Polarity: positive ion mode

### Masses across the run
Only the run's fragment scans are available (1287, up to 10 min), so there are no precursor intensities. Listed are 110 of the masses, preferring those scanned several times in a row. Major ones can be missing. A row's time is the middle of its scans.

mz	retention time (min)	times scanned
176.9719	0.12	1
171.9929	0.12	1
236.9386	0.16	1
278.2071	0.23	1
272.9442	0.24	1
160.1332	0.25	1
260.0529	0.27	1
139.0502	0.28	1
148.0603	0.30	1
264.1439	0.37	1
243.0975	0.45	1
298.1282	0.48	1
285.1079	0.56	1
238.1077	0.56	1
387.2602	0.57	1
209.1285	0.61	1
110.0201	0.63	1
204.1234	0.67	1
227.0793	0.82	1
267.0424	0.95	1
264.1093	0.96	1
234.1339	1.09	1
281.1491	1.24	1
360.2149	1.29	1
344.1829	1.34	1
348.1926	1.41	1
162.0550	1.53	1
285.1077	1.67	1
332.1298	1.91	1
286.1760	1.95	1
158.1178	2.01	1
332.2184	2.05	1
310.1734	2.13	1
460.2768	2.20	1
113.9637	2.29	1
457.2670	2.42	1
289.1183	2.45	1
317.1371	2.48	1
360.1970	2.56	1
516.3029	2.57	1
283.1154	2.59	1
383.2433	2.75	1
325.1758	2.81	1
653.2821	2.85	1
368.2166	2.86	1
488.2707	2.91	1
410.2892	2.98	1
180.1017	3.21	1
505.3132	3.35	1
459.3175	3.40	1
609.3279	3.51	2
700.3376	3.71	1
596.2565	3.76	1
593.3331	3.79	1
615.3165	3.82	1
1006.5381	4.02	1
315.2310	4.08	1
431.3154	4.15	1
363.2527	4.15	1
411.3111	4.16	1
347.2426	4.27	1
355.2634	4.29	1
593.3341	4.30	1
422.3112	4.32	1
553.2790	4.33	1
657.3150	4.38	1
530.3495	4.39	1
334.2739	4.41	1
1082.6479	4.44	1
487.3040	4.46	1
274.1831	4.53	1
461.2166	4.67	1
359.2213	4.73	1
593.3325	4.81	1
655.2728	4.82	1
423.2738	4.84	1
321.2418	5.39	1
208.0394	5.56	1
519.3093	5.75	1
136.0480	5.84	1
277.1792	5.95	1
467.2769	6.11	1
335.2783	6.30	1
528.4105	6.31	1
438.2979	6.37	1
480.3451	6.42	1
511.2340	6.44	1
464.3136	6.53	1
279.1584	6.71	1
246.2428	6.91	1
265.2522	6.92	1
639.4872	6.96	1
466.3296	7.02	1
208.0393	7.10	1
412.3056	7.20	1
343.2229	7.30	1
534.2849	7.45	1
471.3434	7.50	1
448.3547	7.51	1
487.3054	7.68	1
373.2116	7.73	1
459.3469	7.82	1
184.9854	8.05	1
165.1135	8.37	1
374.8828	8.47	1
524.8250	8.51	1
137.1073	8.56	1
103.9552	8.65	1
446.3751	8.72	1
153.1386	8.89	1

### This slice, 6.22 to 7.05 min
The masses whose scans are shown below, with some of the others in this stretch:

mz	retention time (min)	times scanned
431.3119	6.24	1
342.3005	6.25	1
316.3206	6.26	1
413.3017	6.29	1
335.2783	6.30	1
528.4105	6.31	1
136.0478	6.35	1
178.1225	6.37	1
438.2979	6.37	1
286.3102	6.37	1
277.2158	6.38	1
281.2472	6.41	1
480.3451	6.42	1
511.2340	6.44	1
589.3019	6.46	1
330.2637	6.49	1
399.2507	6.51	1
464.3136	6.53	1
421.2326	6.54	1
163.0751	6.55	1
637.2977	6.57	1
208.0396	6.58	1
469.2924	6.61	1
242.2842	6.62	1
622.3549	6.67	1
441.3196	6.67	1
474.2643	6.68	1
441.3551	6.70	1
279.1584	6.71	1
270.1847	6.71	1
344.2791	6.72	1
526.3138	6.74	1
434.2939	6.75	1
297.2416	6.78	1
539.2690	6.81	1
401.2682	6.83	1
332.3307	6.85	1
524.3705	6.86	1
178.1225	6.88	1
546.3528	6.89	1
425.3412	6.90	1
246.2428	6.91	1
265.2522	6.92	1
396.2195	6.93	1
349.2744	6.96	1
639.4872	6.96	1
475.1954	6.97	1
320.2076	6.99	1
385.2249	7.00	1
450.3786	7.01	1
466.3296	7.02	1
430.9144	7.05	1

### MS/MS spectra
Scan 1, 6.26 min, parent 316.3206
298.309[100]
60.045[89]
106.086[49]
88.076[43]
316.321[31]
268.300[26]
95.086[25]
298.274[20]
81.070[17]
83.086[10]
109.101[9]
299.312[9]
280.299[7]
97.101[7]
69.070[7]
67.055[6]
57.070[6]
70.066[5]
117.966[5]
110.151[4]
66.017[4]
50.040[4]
Composition C19H42NO2+; not identified further.
Possible structures for C19H41NO2 [M+H]+ (probability):
- 45% 2-[2-hydroxyethyl(pentadecyl)amino]ethanol, CCCCCCCCCCCCCCCN(CCO)CCO
- 55% something else
Peak assignments:
- 57.070 C4H9+
- 60.045 C2H6NO+
- 67.055 C5H7+
- 69.070 C5H9+
- 70.066 C4H8N+
- 81.070 C6H9+
- 83.086 C6H11+
- 88.076 C4H10NO+
- 95.086 C7H11+
- 97.101 C7H13+
- 106.086 C4H12NO2+
- 109.101 C8H13+
- 268.300 C18H38N+
- 280.299 C19H38N+
- 316.321 C19H42NO2+ (precursor)

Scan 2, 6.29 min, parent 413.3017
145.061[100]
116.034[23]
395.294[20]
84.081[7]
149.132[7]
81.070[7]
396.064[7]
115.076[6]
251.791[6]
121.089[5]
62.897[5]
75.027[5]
Candidate ion formulas, none certain: C22H41N2O5+, score 0.86. Top candidate: [M+H]+ of C22H40N2O5. Assuming C22H41N2O5+: fragments: 149.132 C11H17+, 145.061 C5H9N2O3+, 116.034 C4H6NO3+, 115.076 C6H11O2+, 84.081 C5H10N+, 81.070 C6H9+.

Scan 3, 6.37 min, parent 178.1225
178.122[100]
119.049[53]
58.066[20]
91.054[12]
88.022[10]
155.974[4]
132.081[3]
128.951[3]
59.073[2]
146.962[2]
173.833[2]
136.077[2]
Composition C11H16NO+; not identified further.
Possible structures for C11H16NO [M]+ (probability):
- 34% (3-formylphenyl)methyl-trimethylazanium, C[N+](C)(C)Cc1cccc(C=O)c1
- 27% (2-formylphenyl)methyl-trimethylazanium, C[N+](C)(C)Cc1ccccc1C=O
- 16% trimethyl(phenacyl)azanium, C[N+](C)(C)CC(=O)c1ccccc1
- 4% (4-formylphenyl)methyl-trimethylazanium, C[N+](C)(C)Cc1ccc(C=O)cc1
- 19% something else
Peak assignments:
- 58.066 C3H8N+
- 91.054 C7H7+
- 119.049 C8H7O+
- 132.081 C9H10N+
- 178.122 C11H16NO+ (precursor)

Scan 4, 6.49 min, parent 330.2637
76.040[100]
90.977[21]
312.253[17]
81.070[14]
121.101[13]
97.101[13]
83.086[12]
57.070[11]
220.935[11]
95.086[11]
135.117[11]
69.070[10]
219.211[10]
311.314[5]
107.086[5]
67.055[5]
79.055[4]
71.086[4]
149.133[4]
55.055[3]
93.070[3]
C18H35NO4, seen as [M+H]+. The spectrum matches 3-hydroxyhexadecanoyl glycine, C(=O)(CC(O)CCCCCCCCCCCCC)NCC(=O)O (MSI level 2). The spectrum does not place double bonds or branches.
Peak assignments:
- 55.055 C4H7+
- 57.070 C4H9+
- 67.055 C5H7+
- 69.070 C5H9+
- 71.086 C5H11+
- 76.040 C2H6NO2+
- 79.055 C6H7+
- 81.070 C6H9+
- 83.086 C6H11+
- 93.070 C7H9+
- 95.086 C7H11+
- 97.101 C7H13+
- 107.086 C8H11+
- 121.101 C9H13+
- 135.117 C10H15+
- 149.133 C11H17+
- 219.211 C16H27+
- 312.253 C18H34NO3+

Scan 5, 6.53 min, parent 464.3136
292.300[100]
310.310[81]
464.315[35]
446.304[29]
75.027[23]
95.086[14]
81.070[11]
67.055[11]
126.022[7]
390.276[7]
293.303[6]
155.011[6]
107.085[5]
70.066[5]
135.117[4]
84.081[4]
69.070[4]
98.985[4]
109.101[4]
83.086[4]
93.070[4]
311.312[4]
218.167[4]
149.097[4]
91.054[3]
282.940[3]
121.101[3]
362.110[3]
Level 3: C23H46NO6P | [M+H]+ | LPE O-18:2 or isomer.
Peak assignments:
- 70.066 C4H8N+
- 81.070 C6H9+
- 83.086 C6H11+
- 84.081 C5H10N+
- 93.070 C7H9+
- 95.086 C7H11+
- 98.985 H4O4P+
- 107.085 C8H11+
- 109.101 C8H13+
- 121.101 C9H13+
- 135.117 C10H15+
- 155.011 C3H8O5P+
- 292.300 C20H38N+
- 310.310 C20H40NO+
- 390.276 C20H41NO4P+
- 464.315 C23H47NO6P+ (precursor)

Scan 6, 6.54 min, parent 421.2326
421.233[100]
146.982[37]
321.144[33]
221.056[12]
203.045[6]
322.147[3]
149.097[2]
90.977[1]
C18H39NaO7P+; most likely C18H39O7P as [M+Na]+. No structure assigned.
Possible structures for C18H39O7P [M+Na]+ (probability):
- 17% Tri(butoxyethyl)phosphate, CCCCOCCOP(=O)(OCCOCCCC)OCCOCCCC
- 83% something else
Peak assignments:
- 146.982 C2H5NaO4P+
- 149.097 C10H13O+
- 203.045 C6H13NaO4P+
- 221.056 C6H15NaO5P+
- 321.144 C12H27NaO6P+
- 421.233 C18H39NaO7P+ (precursor)

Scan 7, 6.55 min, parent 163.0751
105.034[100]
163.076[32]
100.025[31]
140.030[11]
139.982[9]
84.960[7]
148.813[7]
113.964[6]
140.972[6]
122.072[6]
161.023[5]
Composition C10H11O2+; not identified further.
Possible structures (probability):
- 5% 3-hydroxypropyl benzoate, O=C(OCCCO)c1ccccc1 as [M+H-H2O]+
- 5% Benzoylacetone, CC(=O)CC(=O)c1ccccc1 as [M+H]+
- 4% Allyl benzoate, C=CCOC(=O)c1ccccc1 as [M+H]+
- 86% something else
Peak assignments:
- 105.034 C7H5O+
- 163.076 C10H11O2+ (precursor)

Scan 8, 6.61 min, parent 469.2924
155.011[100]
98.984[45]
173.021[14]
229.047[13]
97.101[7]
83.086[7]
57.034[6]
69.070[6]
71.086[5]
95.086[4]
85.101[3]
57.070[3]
Lipid LPG O-16:1 (C22H45O8P, [M+H]+); chains and positions are not fixed.
Peak assignments:
- 57.034 C3H5O+
- 69.070 C5H9+
- 71.086 C5H11+
- 83.086 C6H11+
- 97.101 C7H13+
- 98.984 H4O4P+
- 155.011 C3H8O5P+
- 173.021 C3H10O6P+
- 229.047 C6H14O7P+

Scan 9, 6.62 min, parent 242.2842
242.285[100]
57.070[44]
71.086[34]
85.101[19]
Composition C16H36N+; not identified further.
Peak assignments:
- 57.070 C4H9+
- 71.086 C5H11+
- 85.101 C6H13+
- 242.285 C16H36N+ (precursor)

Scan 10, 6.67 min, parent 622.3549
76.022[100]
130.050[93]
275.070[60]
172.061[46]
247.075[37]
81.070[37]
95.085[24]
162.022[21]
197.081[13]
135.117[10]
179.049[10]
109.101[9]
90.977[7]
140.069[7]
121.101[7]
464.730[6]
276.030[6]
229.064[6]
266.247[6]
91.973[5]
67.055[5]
C32H52N3O7S+; most likely C32H51N3O7S as [M+H]+. No structure assigned.
Possible structures for C32H51N3O7S [M+H]+ (probability):
- 8% CC(=O)NC(CCC(=O)NC(CS)C(=O)NCC(=O)OCC=C(C)CCC=C(C)CCC=C(C)CCC=C(C)C)C(=O)O (in silico)
- 3% CC(=O)NC(CCC(=O)NC(CSCC=C(C)CCC=C(C)CCC=C(C)CCC=C(C)C)C(=O)NCC(=O)O)C(=O)O (in silico)
- 89% something else
Peak assignments:
- 67.055 C5H7+
- 76.022 C2H6NS+
- 81.070 C6H9+
- 95.085 C7H11+
- 109.101 C8H13+
- 121.101 C9H13+
- 130.050 C5H8NO3+
- 135.117 C10H15+
- 162.022 C5H8NO3S+
- 172.061 C7H10NO4+
- 197.081 C10H13O4+
- 266.247 C17H32NO+

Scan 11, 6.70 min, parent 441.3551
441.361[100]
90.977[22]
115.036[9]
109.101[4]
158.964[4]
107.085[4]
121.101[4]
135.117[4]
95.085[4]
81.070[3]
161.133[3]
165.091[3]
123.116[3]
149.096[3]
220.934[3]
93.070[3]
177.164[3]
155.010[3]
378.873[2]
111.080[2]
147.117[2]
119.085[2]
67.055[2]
By mass alone: 161.133 C12H17+, 149.096 C10H13O+, 147.117 C11H15+, 135.117 C10H15+, 121.101 C9H13+, 119.085 C9H11+, 111.080 C7H11O+, 109.101 C8H13+, 107.085 C8H11+, 95.085 C7H11+, 93.070 C7H9+, 81.070 C6H9+, 67.055 C5H7+.

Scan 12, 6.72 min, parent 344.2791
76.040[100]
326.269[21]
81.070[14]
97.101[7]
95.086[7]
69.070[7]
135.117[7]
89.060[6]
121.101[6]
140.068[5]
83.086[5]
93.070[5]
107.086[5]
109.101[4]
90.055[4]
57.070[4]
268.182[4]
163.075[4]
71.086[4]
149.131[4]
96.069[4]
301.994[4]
Composition C19H38NO4+; not identified further. Likely class: Carboxylic acids and derivatives.
Peak assignments:
- 57.070 C4H9+
- 69.070 C5H9+
- 76.040 C2H6NO2+
- 81.070 C6H9+
- 83.086 C6H11+
- 90.055 C3H8NO2+
- 93.070 C7H9+
- 95.086 C7H11+
- 97.101 C7H13+
- 107.086 C8H11+
- 109.101 C8H13+
- 121.101 C9H13+
- 135.117 C10H15+
- 326.269 C19H36NO3+

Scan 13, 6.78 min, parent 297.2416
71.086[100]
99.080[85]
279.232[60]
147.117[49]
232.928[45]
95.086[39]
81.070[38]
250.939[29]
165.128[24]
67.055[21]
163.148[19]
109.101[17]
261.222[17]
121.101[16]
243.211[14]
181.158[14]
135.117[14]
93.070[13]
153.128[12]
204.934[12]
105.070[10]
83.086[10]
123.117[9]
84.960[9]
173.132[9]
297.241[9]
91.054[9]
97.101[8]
Composition C18H33O3+; not identified further.
Peak assignments:
- 67.055 C5H7+
- 71.086 C5H11+
- 81.070 C6H9+
- 83.086 C6H11+
- 91.054 C7H7+
- 93.070 C7H9+
- 95.086 C7H11+
- 97.101 C7H13+
- 99.080 C6H11O+
- 105.070 C8H9+
- 109.101 C8H13+
- 121.101 C9H13+
- 123.117 C9H15+
- 135.117 C10H15+
- 147.117 C11H15+
- 153.128 C10H17O+
- 163.148 C12H19+
- 165.128 C11H17O+
- 181.158 C12H21O+
- 243.211 C18H27+
- 261.222 C18H29O+
- 279.232 C18H31O2+
- 297.241 C18H33O3+ (precursor)

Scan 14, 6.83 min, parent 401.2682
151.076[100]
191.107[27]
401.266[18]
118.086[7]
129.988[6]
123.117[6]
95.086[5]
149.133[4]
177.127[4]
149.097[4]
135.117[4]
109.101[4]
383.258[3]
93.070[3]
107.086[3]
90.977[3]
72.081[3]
Ion formula probably C25H37O4+.
Peak assignments:
- 95.086 C7H11+
- 123.117 C9H15+
- 149.133 C11H17+
- 151.076 C9H11O2+
- 177.127 C12H17O+
- 191.107 C12H15O2+
- 401.266 C25H37O4+ (precursor)

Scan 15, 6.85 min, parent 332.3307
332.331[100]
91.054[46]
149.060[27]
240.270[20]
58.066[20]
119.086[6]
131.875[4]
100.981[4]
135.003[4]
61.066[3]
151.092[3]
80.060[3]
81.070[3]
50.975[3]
[M]+ of C23H42N: Benzyl-dimethyl-tetradecylammonium, CCCCCCCCCCCCCC[N+](C)(C)Cc1ccccc1, or an isomer much like it. Likely class: Benzene and substituted derivatives.
Peak assignments:
- 58.066 C3H8N+
- 81.070 C6H9+
- 91.054 C7H7+
- 119.086 C9H11+
- 240.270 C16H34N+
- 332.331 C23H42N+ (precursor)

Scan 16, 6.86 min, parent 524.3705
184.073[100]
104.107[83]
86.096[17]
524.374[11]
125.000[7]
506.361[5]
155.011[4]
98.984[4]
[M+H]+ of LPC 18:0, C26H54NO7P (rule-based lipid annotation).
Peak assignments:
- 86.096 C5H12N+
- 104.107 C5H14NO+
- 125.000 C2H6O4P+
- 184.073 C5H15NO4P+
- 506.361 C26H53NO6P+
- 524.374 C26H55NO7P+ (precursor)

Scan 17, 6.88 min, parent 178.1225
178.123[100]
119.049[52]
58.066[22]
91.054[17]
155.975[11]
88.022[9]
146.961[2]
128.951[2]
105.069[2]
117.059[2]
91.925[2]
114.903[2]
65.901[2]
Composition C11H16NO+; not identified further.
Possible structures for C11H16NO [M]+ (probability):
- 34% (3-formylphenyl)methyl-trimethylazanium, C[N+](C)(C)Cc1cccc(C=O)c1
- 27% (2-formylphenyl)methyl-trimethylazanium, C[N+](C)(C)Cc1ccccc1C=O
- 16% trimethyl(phenacyl)azanium, C[N+](C)(C)CC(=O)c1ccccc1
- 4% (4-formylphenyl)methyl-trimethylazanium, C[N+](C)(C)Cc1ccc(C=O)cc1
- 19% something else
Peak assignments:
- 58.066 C3H8N+
- 91.054 C7H7+
- 105.069 C8H9+
- 119.049 C8H7O+
- 178.123 C11H16NO+ (precursor)

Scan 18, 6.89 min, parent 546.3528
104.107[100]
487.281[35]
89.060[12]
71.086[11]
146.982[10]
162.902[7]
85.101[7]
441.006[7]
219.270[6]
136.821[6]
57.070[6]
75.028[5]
Appears at about the same time as scan 16, and the two masses fit one molecule, C26H54NO7P, as [M+H]+ there and [M+Na]+ here. [M+Na]+ of C26H54NO7P. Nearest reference: LPC 18:0; the fit is partial.
Peak assignments:
- 57.070 C4H9+
- 71.086 C5H11+
- 85.101 C6H13+
- 104.107 C5H14NO+
- 146.982 C2H5NaO4P+
- 487.281 C23H45NaO7P+

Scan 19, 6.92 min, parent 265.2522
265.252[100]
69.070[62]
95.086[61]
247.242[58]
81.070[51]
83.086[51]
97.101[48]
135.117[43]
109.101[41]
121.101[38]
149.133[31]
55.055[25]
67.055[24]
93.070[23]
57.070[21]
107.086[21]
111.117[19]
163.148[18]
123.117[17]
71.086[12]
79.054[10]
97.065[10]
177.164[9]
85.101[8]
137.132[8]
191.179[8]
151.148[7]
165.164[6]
Composition C18H33O+; not identified further.
Peak assignments:
- 55.055 C4H7+
- 57.070 C4H9+
- 67.055 C5H7+
- 69.070 C5H9+
- 71.086 C5H11+
- 79.054 C6H7+
- 81.070 C6H9+
- 83.086 C6H11+
- 85.101 C6H13+
- 93.070 C7H9+
- 95.086 C7H11+
- 97.065 C6H9O+
- 97.101 C7H13+
- 107.086 C8H11+
- 109.101 C8H13+
- 111.117 C8H15+
- 121.101 C9H13+
- 123.117 C9H15+
- 135.117 C10H15+
- 137.132 C10H17+
- 149.133 C11H17+
- 151.148 C11H19+
- 163.148 C12H19+
- 165.164 C12H21+
- 177.164 C13H21+
- 191.179 C14H23+
- 247.242 C18H31+
- 265.252 C18H33O+ (precursor)

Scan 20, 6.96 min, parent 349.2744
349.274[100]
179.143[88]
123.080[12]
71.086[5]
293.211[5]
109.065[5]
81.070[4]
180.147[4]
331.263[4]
Composition C22H37O3+; not identified further.
Peak assignments:
- 71.086 C5H11+
- 81.070 C6H9+
- 109.065 C7H9O+
- 123.080 C8H11O+
- 179.143 C12H19O+
- 293.211 C18H29O3+
- 331.263 C22H35O2+
- 349.274 C22H37O3+ (precursor)

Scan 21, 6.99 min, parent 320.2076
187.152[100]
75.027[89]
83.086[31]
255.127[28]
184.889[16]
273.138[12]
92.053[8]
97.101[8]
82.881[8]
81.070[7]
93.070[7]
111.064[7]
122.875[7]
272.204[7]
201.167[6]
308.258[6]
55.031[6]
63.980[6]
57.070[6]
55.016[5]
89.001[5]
By mass alone: 97.101 C7H13+, 93.070 C7H9+, 83.086 C6H11+, 81.070 C6H9+, 57.070 C4H9+.

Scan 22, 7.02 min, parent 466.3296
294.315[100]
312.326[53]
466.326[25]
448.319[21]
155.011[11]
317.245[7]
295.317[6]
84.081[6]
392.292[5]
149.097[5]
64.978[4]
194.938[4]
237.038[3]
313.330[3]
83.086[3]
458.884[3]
C23H49NO6P+; most likely C23H48NO6P as [M+H]+. No structure assigned.
Peak assignments:
- 84.081 C5H10N+
- 149.097 C10H13O+
- 155.011 C3H8O5P+
- 294.315 C20H40N+
- 312.326 C20H42NO+
- 392.292 C20H43NO4P+
- 448.319 C23H47NO5P+
- 466.326 C23H49NO6P+ (precursor)

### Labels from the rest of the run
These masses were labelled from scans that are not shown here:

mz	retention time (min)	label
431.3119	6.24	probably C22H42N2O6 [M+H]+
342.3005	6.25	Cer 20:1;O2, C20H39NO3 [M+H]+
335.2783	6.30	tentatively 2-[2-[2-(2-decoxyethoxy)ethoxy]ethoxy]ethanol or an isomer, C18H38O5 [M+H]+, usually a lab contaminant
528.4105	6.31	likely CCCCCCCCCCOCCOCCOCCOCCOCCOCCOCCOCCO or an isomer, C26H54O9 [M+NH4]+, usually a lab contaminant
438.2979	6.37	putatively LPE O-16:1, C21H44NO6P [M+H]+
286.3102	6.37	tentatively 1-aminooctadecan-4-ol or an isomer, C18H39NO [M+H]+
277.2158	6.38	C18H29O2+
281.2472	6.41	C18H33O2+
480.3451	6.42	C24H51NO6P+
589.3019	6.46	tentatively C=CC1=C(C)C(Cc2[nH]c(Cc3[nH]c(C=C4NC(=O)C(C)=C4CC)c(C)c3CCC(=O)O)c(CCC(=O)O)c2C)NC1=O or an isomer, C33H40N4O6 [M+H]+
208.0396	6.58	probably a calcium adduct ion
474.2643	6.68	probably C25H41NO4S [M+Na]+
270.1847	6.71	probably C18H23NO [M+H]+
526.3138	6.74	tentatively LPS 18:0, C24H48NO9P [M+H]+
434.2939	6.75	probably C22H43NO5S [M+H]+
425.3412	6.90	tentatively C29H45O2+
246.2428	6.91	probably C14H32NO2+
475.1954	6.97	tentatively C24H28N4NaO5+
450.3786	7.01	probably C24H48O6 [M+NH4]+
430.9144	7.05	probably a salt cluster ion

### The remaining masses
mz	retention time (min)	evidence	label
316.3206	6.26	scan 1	C19H42NO2+
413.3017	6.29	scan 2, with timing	probably [M+H-H2O]+ of the molecule that gives 431.3119 (C22H42N2O6)
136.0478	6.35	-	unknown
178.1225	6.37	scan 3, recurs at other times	C11H16NO+ (perhaps background, or a peak's tail)
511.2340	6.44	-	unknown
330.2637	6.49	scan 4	putatively 3-hydroxyhexadecanoyl glycine or an isomer, C18H35NO4 [M+H]+
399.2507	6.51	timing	probably [M+H]+ of the molecule that gives 421.2326 (C18H39O7P)
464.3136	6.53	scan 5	tentatively LPE O-18:2 or an isomer, C23H46NO6P [M+H]+
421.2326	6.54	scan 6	probably C18H39O7P [M+Na]+
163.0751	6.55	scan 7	C10H11O2+
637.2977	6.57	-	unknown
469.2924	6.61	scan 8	LPG O-16:1, C22H45O8P [M+H]+
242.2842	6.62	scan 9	C16H36N+
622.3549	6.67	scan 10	probably C32H51N3O7S [M+H]+
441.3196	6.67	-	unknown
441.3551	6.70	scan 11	unknown
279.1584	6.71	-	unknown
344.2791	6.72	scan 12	C19H38NO4+
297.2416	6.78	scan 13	C18H33O3+
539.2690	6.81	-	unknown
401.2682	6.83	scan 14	tentatively C25H37O4+
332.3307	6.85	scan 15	Benzyl-dimethyl-tetradecylammonium or an isomer, C23H42N [M]+, usually a lab contaminant
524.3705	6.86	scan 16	LPC 18:0, C26H54NO7P [M+H]+
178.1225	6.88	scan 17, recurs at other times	C11H16NO+ (perhaps background, or a peak's tail)
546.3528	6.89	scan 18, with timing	probably [M+Na]+ of the molecule that gives 524.3705 (LPC 18:0)
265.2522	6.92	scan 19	C18H33O+
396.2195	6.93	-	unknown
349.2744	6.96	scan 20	C22H37O3+
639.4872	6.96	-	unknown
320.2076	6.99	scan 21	unknown
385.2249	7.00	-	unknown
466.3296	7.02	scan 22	probably C23H48NO6P [M+H]+

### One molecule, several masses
- At 6.24 min, 2 masses probably come from one molecule, C22H42N2O6: 431.3119 [M+H]+ and 413.3017 [M+H-H2O]+.
- At 6.54 min, 2 masses probably come from one molecule, C18H39O7P: 421.2326 [M+Na]+ and 399.2507 [M+H]+.
- At 6.86 min, 2 masses probably come from one molecule, LPC 18:0 (C26H54NO7P): 524.3705 [M+H]+ and 546.3528 [M+Na]+.